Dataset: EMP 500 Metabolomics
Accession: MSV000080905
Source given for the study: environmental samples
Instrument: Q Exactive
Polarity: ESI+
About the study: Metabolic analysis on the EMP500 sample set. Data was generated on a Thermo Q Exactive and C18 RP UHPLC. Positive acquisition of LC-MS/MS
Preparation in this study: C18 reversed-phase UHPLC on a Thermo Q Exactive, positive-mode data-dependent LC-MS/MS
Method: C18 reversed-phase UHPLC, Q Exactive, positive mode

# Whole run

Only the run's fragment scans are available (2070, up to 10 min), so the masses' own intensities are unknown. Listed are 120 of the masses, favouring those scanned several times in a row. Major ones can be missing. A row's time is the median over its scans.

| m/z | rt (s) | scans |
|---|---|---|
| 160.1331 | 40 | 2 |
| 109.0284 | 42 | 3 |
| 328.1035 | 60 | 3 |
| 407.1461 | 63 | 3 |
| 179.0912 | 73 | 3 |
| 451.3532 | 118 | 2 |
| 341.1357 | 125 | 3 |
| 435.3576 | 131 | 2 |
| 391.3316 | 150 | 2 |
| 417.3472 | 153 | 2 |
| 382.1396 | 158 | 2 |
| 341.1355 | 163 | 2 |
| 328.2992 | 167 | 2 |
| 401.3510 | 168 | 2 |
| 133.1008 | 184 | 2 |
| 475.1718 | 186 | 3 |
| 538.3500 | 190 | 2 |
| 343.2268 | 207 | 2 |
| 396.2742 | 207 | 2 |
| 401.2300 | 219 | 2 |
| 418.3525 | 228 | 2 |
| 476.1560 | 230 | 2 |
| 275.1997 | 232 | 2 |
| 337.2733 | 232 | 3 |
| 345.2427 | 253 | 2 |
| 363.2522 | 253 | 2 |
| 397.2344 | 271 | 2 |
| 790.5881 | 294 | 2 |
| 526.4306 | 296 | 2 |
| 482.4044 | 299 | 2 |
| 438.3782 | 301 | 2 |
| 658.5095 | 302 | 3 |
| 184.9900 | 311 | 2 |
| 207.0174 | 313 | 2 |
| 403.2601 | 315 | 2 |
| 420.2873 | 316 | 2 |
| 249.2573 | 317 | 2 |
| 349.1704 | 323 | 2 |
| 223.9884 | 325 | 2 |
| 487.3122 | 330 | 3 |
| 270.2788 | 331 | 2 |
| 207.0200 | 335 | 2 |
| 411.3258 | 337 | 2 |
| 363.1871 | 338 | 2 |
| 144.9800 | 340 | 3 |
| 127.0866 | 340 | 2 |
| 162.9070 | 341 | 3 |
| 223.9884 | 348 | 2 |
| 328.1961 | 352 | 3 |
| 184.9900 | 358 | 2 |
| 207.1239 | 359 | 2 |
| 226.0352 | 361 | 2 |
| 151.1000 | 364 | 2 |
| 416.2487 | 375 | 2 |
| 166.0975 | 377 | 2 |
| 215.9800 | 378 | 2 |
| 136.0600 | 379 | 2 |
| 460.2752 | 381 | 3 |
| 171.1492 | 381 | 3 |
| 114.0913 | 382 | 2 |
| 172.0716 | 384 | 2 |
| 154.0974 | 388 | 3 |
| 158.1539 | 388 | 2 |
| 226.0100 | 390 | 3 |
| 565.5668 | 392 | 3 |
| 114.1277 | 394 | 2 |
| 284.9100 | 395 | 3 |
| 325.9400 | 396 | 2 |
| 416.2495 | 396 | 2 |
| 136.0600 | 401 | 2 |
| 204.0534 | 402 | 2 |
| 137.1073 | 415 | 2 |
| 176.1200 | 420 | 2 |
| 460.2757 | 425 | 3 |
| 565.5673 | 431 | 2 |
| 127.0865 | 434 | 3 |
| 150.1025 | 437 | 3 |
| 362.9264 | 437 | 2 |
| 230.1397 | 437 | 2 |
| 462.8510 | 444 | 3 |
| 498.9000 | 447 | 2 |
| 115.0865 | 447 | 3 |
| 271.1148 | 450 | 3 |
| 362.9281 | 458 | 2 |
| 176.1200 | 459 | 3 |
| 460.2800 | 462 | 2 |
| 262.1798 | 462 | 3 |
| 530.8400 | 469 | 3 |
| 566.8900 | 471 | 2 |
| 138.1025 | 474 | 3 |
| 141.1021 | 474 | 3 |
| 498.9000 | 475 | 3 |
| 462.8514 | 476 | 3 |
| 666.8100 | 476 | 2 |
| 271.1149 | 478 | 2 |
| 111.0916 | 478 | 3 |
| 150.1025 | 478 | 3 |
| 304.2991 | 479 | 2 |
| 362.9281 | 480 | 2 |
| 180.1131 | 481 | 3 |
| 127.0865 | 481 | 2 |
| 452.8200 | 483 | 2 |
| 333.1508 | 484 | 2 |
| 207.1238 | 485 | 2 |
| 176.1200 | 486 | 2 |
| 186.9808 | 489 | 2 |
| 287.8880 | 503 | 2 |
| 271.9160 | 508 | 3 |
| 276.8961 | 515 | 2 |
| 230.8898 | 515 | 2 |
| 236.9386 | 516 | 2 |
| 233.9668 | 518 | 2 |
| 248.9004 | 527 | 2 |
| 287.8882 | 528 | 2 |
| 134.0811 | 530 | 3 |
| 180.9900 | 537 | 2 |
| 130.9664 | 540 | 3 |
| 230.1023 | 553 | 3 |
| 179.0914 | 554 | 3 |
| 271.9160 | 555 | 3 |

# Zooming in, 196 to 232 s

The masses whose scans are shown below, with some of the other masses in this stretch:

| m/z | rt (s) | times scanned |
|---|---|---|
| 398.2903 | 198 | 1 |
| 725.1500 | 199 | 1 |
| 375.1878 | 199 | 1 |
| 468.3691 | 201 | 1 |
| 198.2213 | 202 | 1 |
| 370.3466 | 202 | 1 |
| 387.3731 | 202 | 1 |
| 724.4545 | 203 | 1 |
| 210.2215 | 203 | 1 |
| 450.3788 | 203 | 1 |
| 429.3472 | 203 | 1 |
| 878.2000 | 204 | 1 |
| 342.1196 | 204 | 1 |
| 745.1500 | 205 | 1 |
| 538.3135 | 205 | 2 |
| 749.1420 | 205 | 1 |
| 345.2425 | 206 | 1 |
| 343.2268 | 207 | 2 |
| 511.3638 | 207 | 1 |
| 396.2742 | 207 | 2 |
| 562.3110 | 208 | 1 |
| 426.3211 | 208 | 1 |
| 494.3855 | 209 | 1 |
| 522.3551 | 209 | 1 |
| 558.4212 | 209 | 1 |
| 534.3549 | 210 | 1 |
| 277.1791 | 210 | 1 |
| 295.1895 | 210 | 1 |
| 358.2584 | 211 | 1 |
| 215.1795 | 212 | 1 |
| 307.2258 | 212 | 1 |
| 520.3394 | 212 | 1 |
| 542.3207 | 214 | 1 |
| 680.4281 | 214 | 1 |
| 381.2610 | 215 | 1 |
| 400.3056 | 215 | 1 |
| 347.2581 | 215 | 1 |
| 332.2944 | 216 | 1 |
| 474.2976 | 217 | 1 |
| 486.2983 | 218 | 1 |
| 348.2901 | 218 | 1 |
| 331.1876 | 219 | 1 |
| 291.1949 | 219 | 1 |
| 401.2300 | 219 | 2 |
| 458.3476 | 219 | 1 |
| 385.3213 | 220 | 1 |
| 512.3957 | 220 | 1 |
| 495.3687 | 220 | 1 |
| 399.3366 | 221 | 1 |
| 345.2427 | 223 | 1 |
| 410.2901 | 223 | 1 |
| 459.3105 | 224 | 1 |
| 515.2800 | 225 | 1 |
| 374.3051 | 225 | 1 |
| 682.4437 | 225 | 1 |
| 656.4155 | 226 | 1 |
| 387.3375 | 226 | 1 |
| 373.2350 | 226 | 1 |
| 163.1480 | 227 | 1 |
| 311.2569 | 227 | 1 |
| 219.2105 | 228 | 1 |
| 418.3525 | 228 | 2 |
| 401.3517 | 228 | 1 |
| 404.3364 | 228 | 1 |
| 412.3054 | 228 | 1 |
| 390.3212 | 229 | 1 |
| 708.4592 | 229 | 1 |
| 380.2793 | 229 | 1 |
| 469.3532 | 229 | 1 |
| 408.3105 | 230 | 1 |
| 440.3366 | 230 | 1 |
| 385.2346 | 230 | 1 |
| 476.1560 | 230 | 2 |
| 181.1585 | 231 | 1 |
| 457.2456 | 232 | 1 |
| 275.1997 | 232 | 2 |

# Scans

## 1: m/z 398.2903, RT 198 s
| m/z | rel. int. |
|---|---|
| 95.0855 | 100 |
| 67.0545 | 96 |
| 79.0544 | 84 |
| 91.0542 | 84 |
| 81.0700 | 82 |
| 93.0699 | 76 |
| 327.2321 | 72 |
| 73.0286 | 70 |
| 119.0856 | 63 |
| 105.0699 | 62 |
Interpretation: Ion C22H40NO5+, likely [M+NH4]+ of C22H36O5; structure open.
Fragment ions: 67.0545: C5H7+; 73.0286: C3H5O2+; 79.0544: C6H7+; 81.0700: C6H9+; 91.0542: C7H7+; 93.0699: C7H9+; 95.0855: C7H11+; 105.0699: C8H9+; 119.0856: C9H11+; 327.2321: C22H31O2+

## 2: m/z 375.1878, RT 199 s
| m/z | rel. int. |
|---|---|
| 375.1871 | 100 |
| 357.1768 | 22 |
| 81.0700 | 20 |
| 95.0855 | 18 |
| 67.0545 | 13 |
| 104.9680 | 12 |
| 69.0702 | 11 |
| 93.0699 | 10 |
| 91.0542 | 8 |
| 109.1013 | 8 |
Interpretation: Losses from the precursor: H2O to 357.1768. By mass alone: 109.1013 C8H13+, 95.0855 C7H11+, 93.0699 C7H9+, 91.0542 C7H7+, 81.0700 C6H9+, 69.0702 C5H9+, 67.0545 C5H7+. Ranked ion formulas (unconfirmed): C15H27N4O7+, score 0.09. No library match.

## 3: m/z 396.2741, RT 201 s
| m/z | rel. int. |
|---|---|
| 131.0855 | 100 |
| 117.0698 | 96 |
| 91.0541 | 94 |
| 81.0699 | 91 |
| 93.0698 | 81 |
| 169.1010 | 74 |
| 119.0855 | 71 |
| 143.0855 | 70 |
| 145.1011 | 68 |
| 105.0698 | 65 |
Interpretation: Ion C22H38NO5+, likely [M+NH4]+ of C22H34O5; structure open.
Fragment ions: 81.0699: C6H9+; 91.0541: C7H7+; 93.0698: C7H9+; 105.0698: C8H9+; 117.0698: C9H9+; 119.0855: C9H11+; 131.0855: C10H11+; 143.0855: C11H11+; 145.1011: C11H13+; 169.1010: C13H13+

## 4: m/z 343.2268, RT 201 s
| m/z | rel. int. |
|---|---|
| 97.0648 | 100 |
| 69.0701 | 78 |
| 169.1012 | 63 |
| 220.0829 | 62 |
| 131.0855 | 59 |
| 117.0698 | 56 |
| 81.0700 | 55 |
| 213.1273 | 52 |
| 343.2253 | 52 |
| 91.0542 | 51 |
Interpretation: Elutes with scan 3, and together they fit one molecule, C22H34O5, as [M+NH4]+ there and [M+H-2H2O]+ here. So this ion is probably C22H31O3+.
Fragment ions: 69.0701: C5H9+; 81.0700: C6H9+; 91.0542: C7H7+; 97.0648: C6H9O+; 117.0698: C9H9+; 131.0855: C10H11+; 169.1012: C13H13+ (loss of C9H18O3); 213.1273: C15H17O+ (loss of C7H14O2); 343.2253: precursor

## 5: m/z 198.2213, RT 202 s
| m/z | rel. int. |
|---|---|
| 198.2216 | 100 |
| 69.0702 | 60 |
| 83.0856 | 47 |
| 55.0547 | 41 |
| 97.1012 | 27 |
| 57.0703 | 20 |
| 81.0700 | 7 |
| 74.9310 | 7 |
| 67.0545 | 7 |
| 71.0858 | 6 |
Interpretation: The ion is C13H28N+.
Fragment ions: 55.0547: C4H7+ (loss of C9H21N); 57.0703: C4H9+ (loss of C9H19N); 67.0545: C5H7+; 69.0702: C5H9+ (loss of C8H19N); 71.0858: C5H11+ (loss of C8H17N); 81.0700: C6H9+; 83.0856: C6H11+ (loss of C7H17N); 97.1012: C7H13+ (loss of C6H15N); 198.2216: precursor

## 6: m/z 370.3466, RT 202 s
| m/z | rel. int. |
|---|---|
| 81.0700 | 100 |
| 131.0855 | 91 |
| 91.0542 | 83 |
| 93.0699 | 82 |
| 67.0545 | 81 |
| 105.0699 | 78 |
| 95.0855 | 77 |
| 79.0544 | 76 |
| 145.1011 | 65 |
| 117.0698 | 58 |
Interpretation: The ion is C26H44N+. This ion alone may not settle the call.
Fragment ions: 67.0545: C5H7+; 79.0544: C6H7+; 81.0700: C6H9+; 91.0542: C7H7+; 93.0699: C7H9+; 95.0855: C7H11+; 105.0699: C8H9+; 117.0698: C9H9+; 131.0855: C10H11+; 145.1011: C11H13+

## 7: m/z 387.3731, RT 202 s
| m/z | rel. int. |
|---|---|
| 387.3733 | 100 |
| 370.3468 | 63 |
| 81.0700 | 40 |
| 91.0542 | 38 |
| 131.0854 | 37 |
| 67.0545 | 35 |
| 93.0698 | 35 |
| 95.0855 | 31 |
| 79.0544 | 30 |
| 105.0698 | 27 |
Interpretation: Ion C26H47N2+, likely [M+H]+ of C26H46N2; structure open.
Chance of each structure for C26H46N2 [M+H]+: NCCCCC=CCC=CCC=CCC=CCC=CCCCCCCCCN (in silico) (0.13); something else (0.87)
Fragment ions: 67.0545: C5H7+; 79.0544: C6H7+; 81.0700: C6H9+; 91.0542: C7H7+; 93.0698: C7H9+; 95.0855: C7H11+; 105.0698: C8H9+; 131.0854: C10H11+; 370.3468: C26H44N+ (loss of NH3); 387.3733: precursor

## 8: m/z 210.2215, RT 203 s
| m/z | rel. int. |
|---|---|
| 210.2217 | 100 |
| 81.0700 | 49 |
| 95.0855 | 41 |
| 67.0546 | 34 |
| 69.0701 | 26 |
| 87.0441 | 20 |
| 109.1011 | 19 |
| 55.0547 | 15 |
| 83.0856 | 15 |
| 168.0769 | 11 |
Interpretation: The ion is C14H28N+.
Fragment ions: 55.0547: C4H7+ (loss of C10H21N); 67.0546: C5H7+ (loss of C9H21N); 69.0701: C5H9+ (loss of C9H19N); 81.0700: C6H9+ (loss of C8H19N); 83.0856: C6H11+ (loss of C8H17N); 95.0855: C7H11+ (loss of C7H17N); 109.1011: C8H13+ (loss of C6H15N); 210.2217: precursor

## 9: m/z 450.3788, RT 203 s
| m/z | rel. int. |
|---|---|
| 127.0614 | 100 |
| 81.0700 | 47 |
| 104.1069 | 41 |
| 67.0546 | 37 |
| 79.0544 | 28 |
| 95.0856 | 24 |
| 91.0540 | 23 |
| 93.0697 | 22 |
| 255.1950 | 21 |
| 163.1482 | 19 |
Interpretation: By mass alone: 163.1482 C12H19+, 104.1069 C5H14NO+, 95.0856 C7H11+, 93.0697 C7H9+, 91.0540 C7H7+, 81.0700 C6H9+, 79.0544 C6H7+, 67.0546 C5H7+. No confident formula. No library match.

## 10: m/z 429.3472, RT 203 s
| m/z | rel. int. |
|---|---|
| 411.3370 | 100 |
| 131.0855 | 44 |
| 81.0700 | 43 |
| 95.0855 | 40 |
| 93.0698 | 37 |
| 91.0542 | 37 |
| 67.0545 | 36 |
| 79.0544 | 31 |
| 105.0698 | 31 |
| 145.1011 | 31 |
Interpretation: Formula only (level 4): C27H44N2O2, [M+H]+.
Fragment ions: 67.0545: C5H7+; 79.0544: C6H7+; 81.0700: C6H9+; 91.0542: C7H7+; 93.0698: C7H9+; 95.0855: C7H11+; 105.0698: C8H9+; 131.0855: C10H11+; 145.1011: C11H13+; 411.3370: C27H43N2O+ (loss of H2O)

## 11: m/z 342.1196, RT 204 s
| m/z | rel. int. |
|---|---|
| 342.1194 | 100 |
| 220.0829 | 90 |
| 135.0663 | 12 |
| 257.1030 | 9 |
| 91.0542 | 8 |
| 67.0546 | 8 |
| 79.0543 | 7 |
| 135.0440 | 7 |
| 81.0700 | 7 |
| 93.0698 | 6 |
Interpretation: Ion C16H16N5O4+, likely [M+H]+ of C16H15N5O4; structure open.
Chance of each structure for C16H15N5O4 [M+H]+: clathridine A, CN1C(=O)N=C(Nc2nc(Cc3ccc4c(c3)OCO4)cn2C)C1=O (0.25); CNC1=NC(=Nc2nc(Cc3ccc4c(c3)OCO4)cn2C)C(=O)O1 (0.20); something else (0.55)
Fragment ions: 67.0546: C5H7+; 79.0543: C6H7+; 81.0700: C6H9+; 91.0542: C7H7+; 93.0698: C7H9+; 135.0440: C8H7O2+; 135.0663: C6H7N4+; 220.0829: C9H10N5O2+ (loss of C7H6O2); 257.1030: C13H13N4O2+ (loss of C3H3NO2); 342.1194: precursor

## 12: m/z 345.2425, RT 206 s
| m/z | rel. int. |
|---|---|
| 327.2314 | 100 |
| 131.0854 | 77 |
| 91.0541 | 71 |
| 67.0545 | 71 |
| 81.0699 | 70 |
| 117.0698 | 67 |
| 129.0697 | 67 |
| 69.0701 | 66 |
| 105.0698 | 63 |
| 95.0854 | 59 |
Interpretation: The ion is C22H33O3+.
Fragment ions: 67.0545: C5H7+; 69.0701: C5H9+; 81.0699: C6H9+; 91.0541: C7H7+; 95.0854: C7H11+; 105.0698: C8H9+; 117.0698: C9H9+; 129.0697: C10H9+; 131.0854: C10H11+; 327.2314: C22H31O2+ (loss of H2O)

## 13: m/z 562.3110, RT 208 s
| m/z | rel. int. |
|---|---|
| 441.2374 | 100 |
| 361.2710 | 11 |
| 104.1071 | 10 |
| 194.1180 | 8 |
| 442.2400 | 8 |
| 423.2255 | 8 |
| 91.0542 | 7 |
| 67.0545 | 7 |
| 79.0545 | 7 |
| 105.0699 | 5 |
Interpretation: Ranked ion formulas (unconfirmed): C29H44N3O8+, score 0.72. The first would be C29H43N3O8 as [M+H]+. Under C29H44N3O8+: assigned ions: 441.2374 C25H33N2O5+, 361.2710 C18H37N2O5+, 194.1180 C11H16NO2+, 105.0699 C8H9+, 104.1071 C5H14NO+, 91.0542 C7H7+, 79.0545 C6H7+, 67.0545 C5H7+. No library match.

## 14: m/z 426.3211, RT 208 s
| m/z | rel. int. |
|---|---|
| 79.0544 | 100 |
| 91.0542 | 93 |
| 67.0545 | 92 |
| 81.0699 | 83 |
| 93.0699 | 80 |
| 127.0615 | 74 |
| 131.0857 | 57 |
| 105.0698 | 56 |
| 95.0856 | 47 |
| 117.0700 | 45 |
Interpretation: The ion is C24H44NO5+.
Fragment ions: 67.0545: C5H7+; 79.0544: C6H7+; 81.0699: C6H9+; 91.0542: C7H7+; 93.0699: C7H9+; 95.0856: C7H11+; 105.0698: C8H9+; 117.0700: C9H9+; 131.0857: C10H11+

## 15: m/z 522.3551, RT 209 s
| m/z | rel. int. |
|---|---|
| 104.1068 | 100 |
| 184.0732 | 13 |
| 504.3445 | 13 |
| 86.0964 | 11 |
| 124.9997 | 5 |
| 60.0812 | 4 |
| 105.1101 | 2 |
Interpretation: LPC 18:1, C26H52NO7P, [M+H]+ (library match).
Fragment ions: 60.0812: C3H10N+; 86.0964: C5H12N+; 104.1068: C5H14NO+; 124.9997: C2H6O4P+; 184.0732: C5H15NO4P+; 504.3445: C26H51NO6P+ (loss of H2O)

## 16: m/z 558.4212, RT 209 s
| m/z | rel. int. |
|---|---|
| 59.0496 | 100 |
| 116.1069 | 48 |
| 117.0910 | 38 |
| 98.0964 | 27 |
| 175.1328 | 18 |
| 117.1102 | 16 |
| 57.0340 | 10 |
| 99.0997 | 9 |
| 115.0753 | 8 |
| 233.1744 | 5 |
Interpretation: The ion is C27H60NO10+. Likely class: Organooxygen compounds.
Fragment ions: 57.0340: C3H5O+; 59.0496: C3H7O+; 115.0753: C6H11O2+; 117.0910: C6H13O2+; 175.1328: C9H19O3+; 233.1744: C12H25O4+

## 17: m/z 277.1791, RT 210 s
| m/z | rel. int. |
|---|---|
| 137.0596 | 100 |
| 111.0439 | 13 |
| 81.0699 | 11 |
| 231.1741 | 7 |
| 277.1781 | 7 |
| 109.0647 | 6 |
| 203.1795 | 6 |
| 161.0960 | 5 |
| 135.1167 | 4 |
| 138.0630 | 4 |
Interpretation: The ion is C17H25O3+.
Fragment ions: 81.0699: C6H9+ (loss of C11H16O3); 109.0647: C7H9O+ (loss of C10H16O2); 111.0439: C6H7O2+ (loss of C11H18O); 135.1167: C10H15+ (loss of C7H10O3); 137.0596: C8H9O2+ (loss of C9H16O); 161.0960: C11H13O+ (loss of C6H12O2); 203.1795: C15H23+ (loss of C2H2O3); 231.1741: C16H23O+ (loss of CH2O2); 277.1781: precursor

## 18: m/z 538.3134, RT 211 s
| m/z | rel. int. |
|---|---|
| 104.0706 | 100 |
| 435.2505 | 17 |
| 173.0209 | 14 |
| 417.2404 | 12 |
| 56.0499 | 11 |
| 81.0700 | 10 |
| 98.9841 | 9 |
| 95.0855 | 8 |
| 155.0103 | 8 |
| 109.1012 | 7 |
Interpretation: Ranked ion formulas (unconfirmed): C25H49NO9P+, score 0.65. The first would be C25H48NO9P as [M+H]+. Under C25H49NO9P+: fragments: 435.2505 C21H40O7P+, 417.2404 C21H38O6P+, 173.0209 C3H10O6P+, 155.0103 C3H8O5P+, 109.1012 C8H13+, 104.0706 C4H10NO2+, 98.9841 H4O4P+, 95.0855 C7H11+, 81.0700 C6H9+, 56.0499 C3H6N+. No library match.

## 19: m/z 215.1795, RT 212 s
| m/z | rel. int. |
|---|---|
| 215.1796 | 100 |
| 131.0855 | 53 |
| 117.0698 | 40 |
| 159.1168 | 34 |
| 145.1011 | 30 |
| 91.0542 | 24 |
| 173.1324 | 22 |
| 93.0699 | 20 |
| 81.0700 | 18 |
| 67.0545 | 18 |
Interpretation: The ion is C16H23+.
Fragment ions: 67.0545: C5H7+ (loss of C11H16); 81.0700: C6H9+ (loss of C10H14); 91.0542: C7H7+ (loss of C9H16); 93.0699: C7H9+ (loss of C9H14); 117.0698: C9H9+ (loss of C7H14); 131.0855: C10H11+ (loss of C6H12); 145.1011: C11H13+ (loss of C5H10); 159.1168: C12H15+ (loss of C4H8); 173.1324: C13H17+ (loss of C3H6); 215.1796: precursor

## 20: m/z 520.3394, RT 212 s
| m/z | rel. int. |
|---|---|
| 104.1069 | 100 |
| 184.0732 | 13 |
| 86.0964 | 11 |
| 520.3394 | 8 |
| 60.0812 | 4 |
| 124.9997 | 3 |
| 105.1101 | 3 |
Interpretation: The ion is C26H51NO7P+.
Fragment ions: 60.0812: C3H10N+; 86.0964: C5H12N+; 104.1069: C5H14NO+; 184.0732: C5H15NO4P+; 520.3394: precursor

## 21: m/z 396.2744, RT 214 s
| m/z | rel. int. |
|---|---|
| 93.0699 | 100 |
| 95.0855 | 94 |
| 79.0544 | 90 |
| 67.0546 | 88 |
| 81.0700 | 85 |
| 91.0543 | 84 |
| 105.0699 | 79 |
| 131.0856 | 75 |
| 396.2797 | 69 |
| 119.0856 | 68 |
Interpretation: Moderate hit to 5-[5-(acetyloxymethyl)-1,2,4a-trimethyl-7-oxo-3,4,8,8a-tetrahydro-2H-naphthalen-1-yl]-3-methylpentanoic acid, CC(=O)OCC1=CC(=O)CC2C1(C)CCC(C)C2(C)CCC(C)CC(=O)O; C22H34O5 as [M+NH4]+. The formula is firmer than the structure.
Fragment ions: 67.0546: C5H7+; 79.0544: C6H7+; 81.0700: C6H9+; 91.0543: C7H7+; 93.0699: C7H9+; 95.0855: C7H11+; 105.0699: C8H9+; 119.0856: C9H11+; 131.0856: C10H11+

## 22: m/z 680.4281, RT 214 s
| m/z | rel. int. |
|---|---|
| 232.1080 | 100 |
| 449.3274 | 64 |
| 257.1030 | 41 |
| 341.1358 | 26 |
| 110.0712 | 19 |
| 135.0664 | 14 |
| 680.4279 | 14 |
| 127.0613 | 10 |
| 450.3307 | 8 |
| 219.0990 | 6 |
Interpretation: By mass alone: 135.0664 C6H7N4+, 110.0712 C5H8N3+. No confident formula. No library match.

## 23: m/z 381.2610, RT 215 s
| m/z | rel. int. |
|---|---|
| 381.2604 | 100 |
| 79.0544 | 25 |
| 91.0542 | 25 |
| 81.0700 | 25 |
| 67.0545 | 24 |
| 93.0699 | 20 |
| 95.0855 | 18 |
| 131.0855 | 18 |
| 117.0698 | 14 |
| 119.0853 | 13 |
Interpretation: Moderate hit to 5-(4-acetyloxy-3-hydroxy-2,5,5,8a-tetramethyl-3,4,4a,6,7,8-hexahydronaphthalen-1-yl)-3-methylpentanoic acid, C1(OC(C)=O)C(O)C(C)=C(CCC(C)CC(=O)O)C2(C)CCCC(C)(C)C12; C22H36O5 as [M+H]+. The formula is firmer than the structure.
Fragment ions: 67.0545: C5H7+; 79.0544: C6H7+; 81.0700: C6H9+; 91.0542: C7H7+; 93.0699: C7H9+; 95.0855: C7H11+; 117.0698: C9H9+; 119.0853: C9H11+; 131.0855: C10H11+; 381.2604: precursor

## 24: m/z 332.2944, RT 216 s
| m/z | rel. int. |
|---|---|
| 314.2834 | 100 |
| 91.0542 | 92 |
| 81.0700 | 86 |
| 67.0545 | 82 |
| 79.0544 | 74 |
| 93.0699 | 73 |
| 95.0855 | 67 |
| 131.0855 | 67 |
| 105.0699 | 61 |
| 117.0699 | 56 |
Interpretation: The ion is C22H38NO+.
Fragment ions: 67.0545: C5H7+; 79.0544: C6H7+; 81.0700: C6H9+; 91.0542: C7H7+; 93.0699: C7H9+; 95.0855: C7H11+; 105.0699: C8H9+; 117.0699: C9H9+; 131.0855: C10H11+; 314.2834: C22H36N+ (loss of H2O)

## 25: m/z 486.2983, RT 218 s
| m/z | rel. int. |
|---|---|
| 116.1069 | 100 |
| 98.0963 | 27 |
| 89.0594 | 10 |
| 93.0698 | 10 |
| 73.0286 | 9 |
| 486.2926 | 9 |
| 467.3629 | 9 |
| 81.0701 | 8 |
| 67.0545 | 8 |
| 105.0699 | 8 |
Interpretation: By mass alone: 116.1069 C6H14NO+, 105.0699 C8H9+, 98.0963 C6H12N+, 93.0698 C7H9+, 89.0594 C4H9O2+, 81.0701 C6H9+, 73.0286 C3H5O2+, 67.0545 C5H7+. Ranked ion formulas (unconfirmed): C25H45NO6P+, score 0.15. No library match.

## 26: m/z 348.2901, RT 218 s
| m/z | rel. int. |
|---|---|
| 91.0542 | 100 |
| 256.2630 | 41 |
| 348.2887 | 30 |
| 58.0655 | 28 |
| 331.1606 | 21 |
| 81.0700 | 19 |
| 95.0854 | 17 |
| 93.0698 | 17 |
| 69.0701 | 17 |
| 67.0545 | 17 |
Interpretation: The ion is C22H38NO2+.
Fragment ions: 67.0545: C5H7+; 69.0701: C5H9+; 81.0700: C6H9+; 91.0542: C7H7+; 93.0698: C7H9+; 95.0854: C7H11+; 256.2630: C16H34NO+ (loss of C6H4O); 348.2887: precursor

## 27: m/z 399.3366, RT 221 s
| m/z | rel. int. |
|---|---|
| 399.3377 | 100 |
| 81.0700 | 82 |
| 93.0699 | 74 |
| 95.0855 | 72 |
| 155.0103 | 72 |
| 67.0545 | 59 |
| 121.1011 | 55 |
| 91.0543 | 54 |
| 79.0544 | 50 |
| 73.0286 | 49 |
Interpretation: By mass alone: 121.1011 C9H13+, 95.0855 C7H11+, 93.0699 C7H9+, 91.0543 C7H7+, 81.0700 C6H9+, 79.0544 C6H7+, 73.0286 C3H5O2+, 67.0545 C5H7+. No confident formula. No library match.

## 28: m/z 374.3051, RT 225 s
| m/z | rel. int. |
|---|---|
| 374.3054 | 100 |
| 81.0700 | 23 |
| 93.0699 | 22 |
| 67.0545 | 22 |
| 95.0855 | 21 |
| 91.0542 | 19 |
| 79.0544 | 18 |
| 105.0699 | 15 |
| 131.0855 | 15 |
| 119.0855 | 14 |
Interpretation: The ion is C24H40NO2+.
Fragment ions: 67.0545: C5H7+; 79.0544: C6H7+; 81.0700: C6H9+; 91.0542: C7H7+; 93.0699: C7H9+; 95.0855: C7H11+; 105.0699: C8H9+; 119.0855: C9H11+; 131.0855: C10H11+; 374.3054: precursor

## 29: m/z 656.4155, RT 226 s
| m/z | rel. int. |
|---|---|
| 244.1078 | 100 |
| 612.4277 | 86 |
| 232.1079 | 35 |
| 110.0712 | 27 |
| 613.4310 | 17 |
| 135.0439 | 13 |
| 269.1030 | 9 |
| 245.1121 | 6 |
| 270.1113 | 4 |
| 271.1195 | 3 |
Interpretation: Losses from the precursor: CO2 to 612.4277. By mass alone: 110.0712 C5H8N3+. No confident formula. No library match.

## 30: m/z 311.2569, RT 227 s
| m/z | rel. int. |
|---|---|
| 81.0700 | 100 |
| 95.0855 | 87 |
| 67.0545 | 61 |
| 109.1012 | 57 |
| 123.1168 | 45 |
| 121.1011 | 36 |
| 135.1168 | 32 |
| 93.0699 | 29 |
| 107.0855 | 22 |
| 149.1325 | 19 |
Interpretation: The ion is C19H35O3+.
Fragment ions: 67.0545: C5H7+; 81.0700: C6H9+; 93.0699: C7H9+; 95.0855: C7H11+; 107.0855: C8H11+; 109.1012: C8H13+; 121.1011: C9H13+ (loss of C10H22O3); 123.1168: C9H15+ (loss of C10H20O3); 135.1168: C10H15+ (loss of C9H20O3); 149.1325: C11H17+ (loss of C8H18O3)

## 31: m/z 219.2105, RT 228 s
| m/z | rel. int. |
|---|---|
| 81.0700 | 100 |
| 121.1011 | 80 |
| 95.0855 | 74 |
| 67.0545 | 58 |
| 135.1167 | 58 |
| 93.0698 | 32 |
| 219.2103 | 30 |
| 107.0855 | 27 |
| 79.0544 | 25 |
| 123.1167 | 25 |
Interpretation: The ion is C16H27+.
Fragment ions: 67.0545: C5H7+ (loss of C11H20); 79.0544: C6H7+ (loss of C10H20); 81.0700: C6H9+ (loss of C10H18); 93.0698: C7H9+ (loss of C9H18); 95.0855: C7H11+ (loss of C9H16); 107.0855: C8H11+ (loss of C8H16); 121.1011: C9H13+ (loss of C7H14); 123.1167: C9H15+ (loss of C7H12); 135.1167: C10H15+ (loss of C6H12); 219.2103: precursor

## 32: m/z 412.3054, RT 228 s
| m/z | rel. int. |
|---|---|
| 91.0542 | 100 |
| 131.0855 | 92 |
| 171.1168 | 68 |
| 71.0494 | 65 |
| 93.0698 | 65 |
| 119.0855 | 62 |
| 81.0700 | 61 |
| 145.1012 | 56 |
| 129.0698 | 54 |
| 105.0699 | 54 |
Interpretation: The ion is C23H42NO5+.
Fragment ions: 71.0494: C4H7O+; 81.0700: C6H9+; 91.0542: C7H7+; 93.0698: C7H9+; 105.0699: C8H9+; 119.0855: C9H11+; 129.0698: C10H9+; 131.0855: C10H11+; 145.1012: C11H13+; 171.1168: C13H15+

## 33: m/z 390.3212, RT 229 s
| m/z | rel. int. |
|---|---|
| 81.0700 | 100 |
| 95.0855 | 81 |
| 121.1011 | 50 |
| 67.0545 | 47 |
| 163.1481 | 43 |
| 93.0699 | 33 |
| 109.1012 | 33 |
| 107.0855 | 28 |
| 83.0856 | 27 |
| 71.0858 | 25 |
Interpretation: Ion C21H44NO5+, likely [M+NH4]+ of C21H40O5; structure open.
Fragment ions: 67.0545: C5H7+; 71.0858: C5H11+; 81.0700: C6H9+; 83.0856: C6H11+; 93.0699: C7H9+; 95.0855: C7H11+; 107.0855: C8H11+; 109.1012: C8H13+; 121.1011: C9H13+; 163.1481: C12H19+

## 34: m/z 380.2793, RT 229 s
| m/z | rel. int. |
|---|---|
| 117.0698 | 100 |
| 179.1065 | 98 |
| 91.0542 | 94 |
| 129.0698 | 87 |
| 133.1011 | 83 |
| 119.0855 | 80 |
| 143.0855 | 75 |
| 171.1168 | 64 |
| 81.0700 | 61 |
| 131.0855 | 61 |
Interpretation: Ion C22H38NO4+, likely [M+NH4]+ of C22H34O4; structure open.
Fragment ions: 81.0700: C6H9+; 91.0542: C7H7+; 117.0698: C9H9+; 119.0855: C9H11+; 129.0698: C10H9+; 131.0855: C10H11+; 133.1011: C10H13+; 143.0855: C11H11+; 171.1168: C13H15+; 179.1065: C11H15O2+

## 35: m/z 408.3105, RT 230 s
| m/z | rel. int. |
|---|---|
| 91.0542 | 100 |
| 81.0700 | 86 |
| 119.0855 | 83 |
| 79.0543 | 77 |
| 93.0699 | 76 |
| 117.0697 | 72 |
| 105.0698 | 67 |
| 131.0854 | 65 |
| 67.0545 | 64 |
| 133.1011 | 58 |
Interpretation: The ion is C24H42NO4+.
Fragment ions: 67.0545: C5H7+; 79.0543: C6H7+; 81.0700: C6H9+; 91.0542: C7H7+; 93.0699: C7H9+; 105.0698: C8H9+; 117.0697: C9H9+; 119.0855: C9H11+; 131.0854: C10H11+; 133.1011: C10H13+

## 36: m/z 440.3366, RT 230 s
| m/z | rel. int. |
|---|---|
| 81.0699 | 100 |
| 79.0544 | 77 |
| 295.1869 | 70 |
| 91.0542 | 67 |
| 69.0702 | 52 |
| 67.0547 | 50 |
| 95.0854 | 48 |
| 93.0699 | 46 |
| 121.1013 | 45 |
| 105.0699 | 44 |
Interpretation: Ion C25H46NO5+, likely [M+NH4]+ of C25H42O5; structure open.
Fragment ions: 67.0547: C5H7+; 69.0702: C5H9+; 79.0544: C6H7+; 81.0699: C6H9+; 91.0542: C7H7+; 93.0699: C7H9+; 95.0854: C7H11+; 105.0699: C8H9+; 121.1013: C9H13+

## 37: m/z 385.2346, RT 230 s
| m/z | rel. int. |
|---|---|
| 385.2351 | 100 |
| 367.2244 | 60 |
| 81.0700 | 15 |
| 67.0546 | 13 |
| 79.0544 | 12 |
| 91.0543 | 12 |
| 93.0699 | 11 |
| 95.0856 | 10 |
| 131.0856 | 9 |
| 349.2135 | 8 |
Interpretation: Elutes with scan 34, and the two masses fit one molecule, C22H34O4, as [M+NH4]+ there and [M+Na]+ here. That would make the ion C22H34NaO4+.
Fragment ions: 67.0546: C5H7+; 79.0544: C6H7+; 81.0700: C6H9+; 91.0543: C7H7+; 93.0699: C7H9+; 95.0856: C7H11+; 131.0856: C10H11+; 367.2244: C22H32NaO3+ (loss of H2O); 385.2351: precursor

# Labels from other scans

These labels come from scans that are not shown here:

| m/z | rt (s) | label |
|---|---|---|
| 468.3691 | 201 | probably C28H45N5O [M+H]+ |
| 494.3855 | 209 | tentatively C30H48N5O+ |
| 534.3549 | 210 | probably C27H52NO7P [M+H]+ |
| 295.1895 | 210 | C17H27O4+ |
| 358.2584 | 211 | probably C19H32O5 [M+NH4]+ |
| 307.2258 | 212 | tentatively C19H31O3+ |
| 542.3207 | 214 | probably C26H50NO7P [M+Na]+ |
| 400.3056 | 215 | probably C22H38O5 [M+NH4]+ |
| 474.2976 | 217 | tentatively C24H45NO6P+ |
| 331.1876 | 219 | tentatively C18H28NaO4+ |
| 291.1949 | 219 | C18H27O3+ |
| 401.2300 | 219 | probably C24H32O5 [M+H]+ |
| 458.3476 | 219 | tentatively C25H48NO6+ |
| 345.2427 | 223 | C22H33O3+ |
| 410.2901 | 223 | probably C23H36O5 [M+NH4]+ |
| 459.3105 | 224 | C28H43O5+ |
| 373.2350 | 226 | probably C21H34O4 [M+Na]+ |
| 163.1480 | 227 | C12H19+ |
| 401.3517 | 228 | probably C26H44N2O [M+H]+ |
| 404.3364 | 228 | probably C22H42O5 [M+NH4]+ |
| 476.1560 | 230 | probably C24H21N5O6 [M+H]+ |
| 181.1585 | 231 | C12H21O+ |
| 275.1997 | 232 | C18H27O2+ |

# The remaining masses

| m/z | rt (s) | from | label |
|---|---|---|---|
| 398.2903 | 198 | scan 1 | probably C22H36O5 [M+NH4]+ |
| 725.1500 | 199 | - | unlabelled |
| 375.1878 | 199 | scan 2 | unlabelled |
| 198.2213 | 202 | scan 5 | C13H28N+ |
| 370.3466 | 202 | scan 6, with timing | probably [M+H-NH3]+ of the molecule that gives 387.3731 (C26H46N2) |
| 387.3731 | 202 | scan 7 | probably C26H46N2 [M+H]+ |
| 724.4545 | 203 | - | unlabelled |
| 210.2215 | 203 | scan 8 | C14H28N+ |
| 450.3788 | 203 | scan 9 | unlabelled |
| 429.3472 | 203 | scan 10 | probably C27H44N2O2 [M+H]+ |
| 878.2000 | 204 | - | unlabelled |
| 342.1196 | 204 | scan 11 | probably C16H15N5O4 [M+H]+ |
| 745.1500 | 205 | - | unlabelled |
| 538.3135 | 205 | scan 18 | unlabelled |
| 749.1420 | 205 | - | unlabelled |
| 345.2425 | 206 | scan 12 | C22H33O3+ |
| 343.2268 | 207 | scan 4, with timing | probably [M+H-2H2O]+ of the molecule that gives 396.2742 (C22H34O5) |
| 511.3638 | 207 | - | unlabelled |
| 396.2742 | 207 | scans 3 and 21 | tentatively 5-[5-(acetyloxymethyl)-1,2,4a-trimethyl-7-oxo-3,4,8,8a-tetrahydro-2H-naphthalen-1-yl]-3-methylpentanoic acid or an isomer, C22H34O5 [M+NH4]+ |
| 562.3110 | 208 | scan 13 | unlabelled |
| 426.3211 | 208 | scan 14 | C24H44NO5+ |
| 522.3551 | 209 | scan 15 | putatively LPC 18:1, C26H52NO7P [M+H]+ |
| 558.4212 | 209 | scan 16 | C27H60NO10+ |
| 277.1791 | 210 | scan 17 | C17H25O3+ |
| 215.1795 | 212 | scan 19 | C16H23+ |
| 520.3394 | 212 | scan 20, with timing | probably [M+H]+ of the molecule that gives 542.3207 (C26H50NO7P) |
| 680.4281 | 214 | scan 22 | unlabelled |
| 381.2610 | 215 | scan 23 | tentatively 5-(4-acetyloxy-3-hydroxy-2,5,5,8a-tetramethyl-3,4,4a,6,7,8-hexahydronaphthalen-1-yl)-3-methylpentanoic acid or an isomer, C22H36O5 [M+H]+ |
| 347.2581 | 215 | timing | probably [M+H-2H2O]+ of the molecule that gives 400.3056 (C22H38O5) |
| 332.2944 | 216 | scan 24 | C22H38NO+ |
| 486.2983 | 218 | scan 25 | unlabelled |
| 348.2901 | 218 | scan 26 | C22H38NO2+ |
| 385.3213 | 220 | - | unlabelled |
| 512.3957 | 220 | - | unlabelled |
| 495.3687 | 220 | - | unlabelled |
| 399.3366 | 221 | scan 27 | unlabelled |
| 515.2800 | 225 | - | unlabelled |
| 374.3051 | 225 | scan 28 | C24H40NO2+ |
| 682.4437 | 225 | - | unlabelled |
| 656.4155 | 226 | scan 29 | unlabelled |
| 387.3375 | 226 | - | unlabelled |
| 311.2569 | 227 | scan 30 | C19H35O3+ |
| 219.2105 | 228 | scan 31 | C16H27+ |
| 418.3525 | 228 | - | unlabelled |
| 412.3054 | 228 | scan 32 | C23H42NO5+ |
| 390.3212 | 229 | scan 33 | probably C21H40O5 [M+NH4]+ |
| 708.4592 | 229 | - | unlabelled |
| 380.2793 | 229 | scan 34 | probably C22H34O4 [M+NH4]+ |
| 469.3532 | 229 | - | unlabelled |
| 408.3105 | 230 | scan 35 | C24H42NO4+ |
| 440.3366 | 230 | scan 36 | probably C25H42O5 [M+NH4]+ |
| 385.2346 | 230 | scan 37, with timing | probably [M+Na]+ of the molecule that gives 380.2793 (C22H34O4) |
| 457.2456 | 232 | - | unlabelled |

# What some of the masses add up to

- At 202 s, 2 masses probably come from one molecule, C26H46N2: 387.3731 [M+H]+ and 370.3466 [M+H-NH3]+.
- At 207 s, 2 masses probably come from one molecule, tentatively 5-[5-(acetyloxymethyl)-1,2,4a-trimethyl-7-oxo-3,4,8,8a-tetrahydro-2H-naphthalen-1-yl]-3-methylpentanoic acid or an isomer (C22H34O5): 396.2742 [M+NH4]+ and 343.2268 [M+H-2H2O]+.
- At 214 s, 2 masses probably come from one molecule, C26H50NO7P: 542.3207 [M+Na]+ and 520.3394 [M+H]+.
- At 215 s, 2 masses probably come from one molecule, C22H38O5: 400.3056 [M+NH4]+ and 347.2581 [M+H-2H2O]+.
- At 229 s, 2 masses probably come from one molecule, C22H34O4: 380.2793 [M+NH4]+ and 385.2346 [M+Na]+.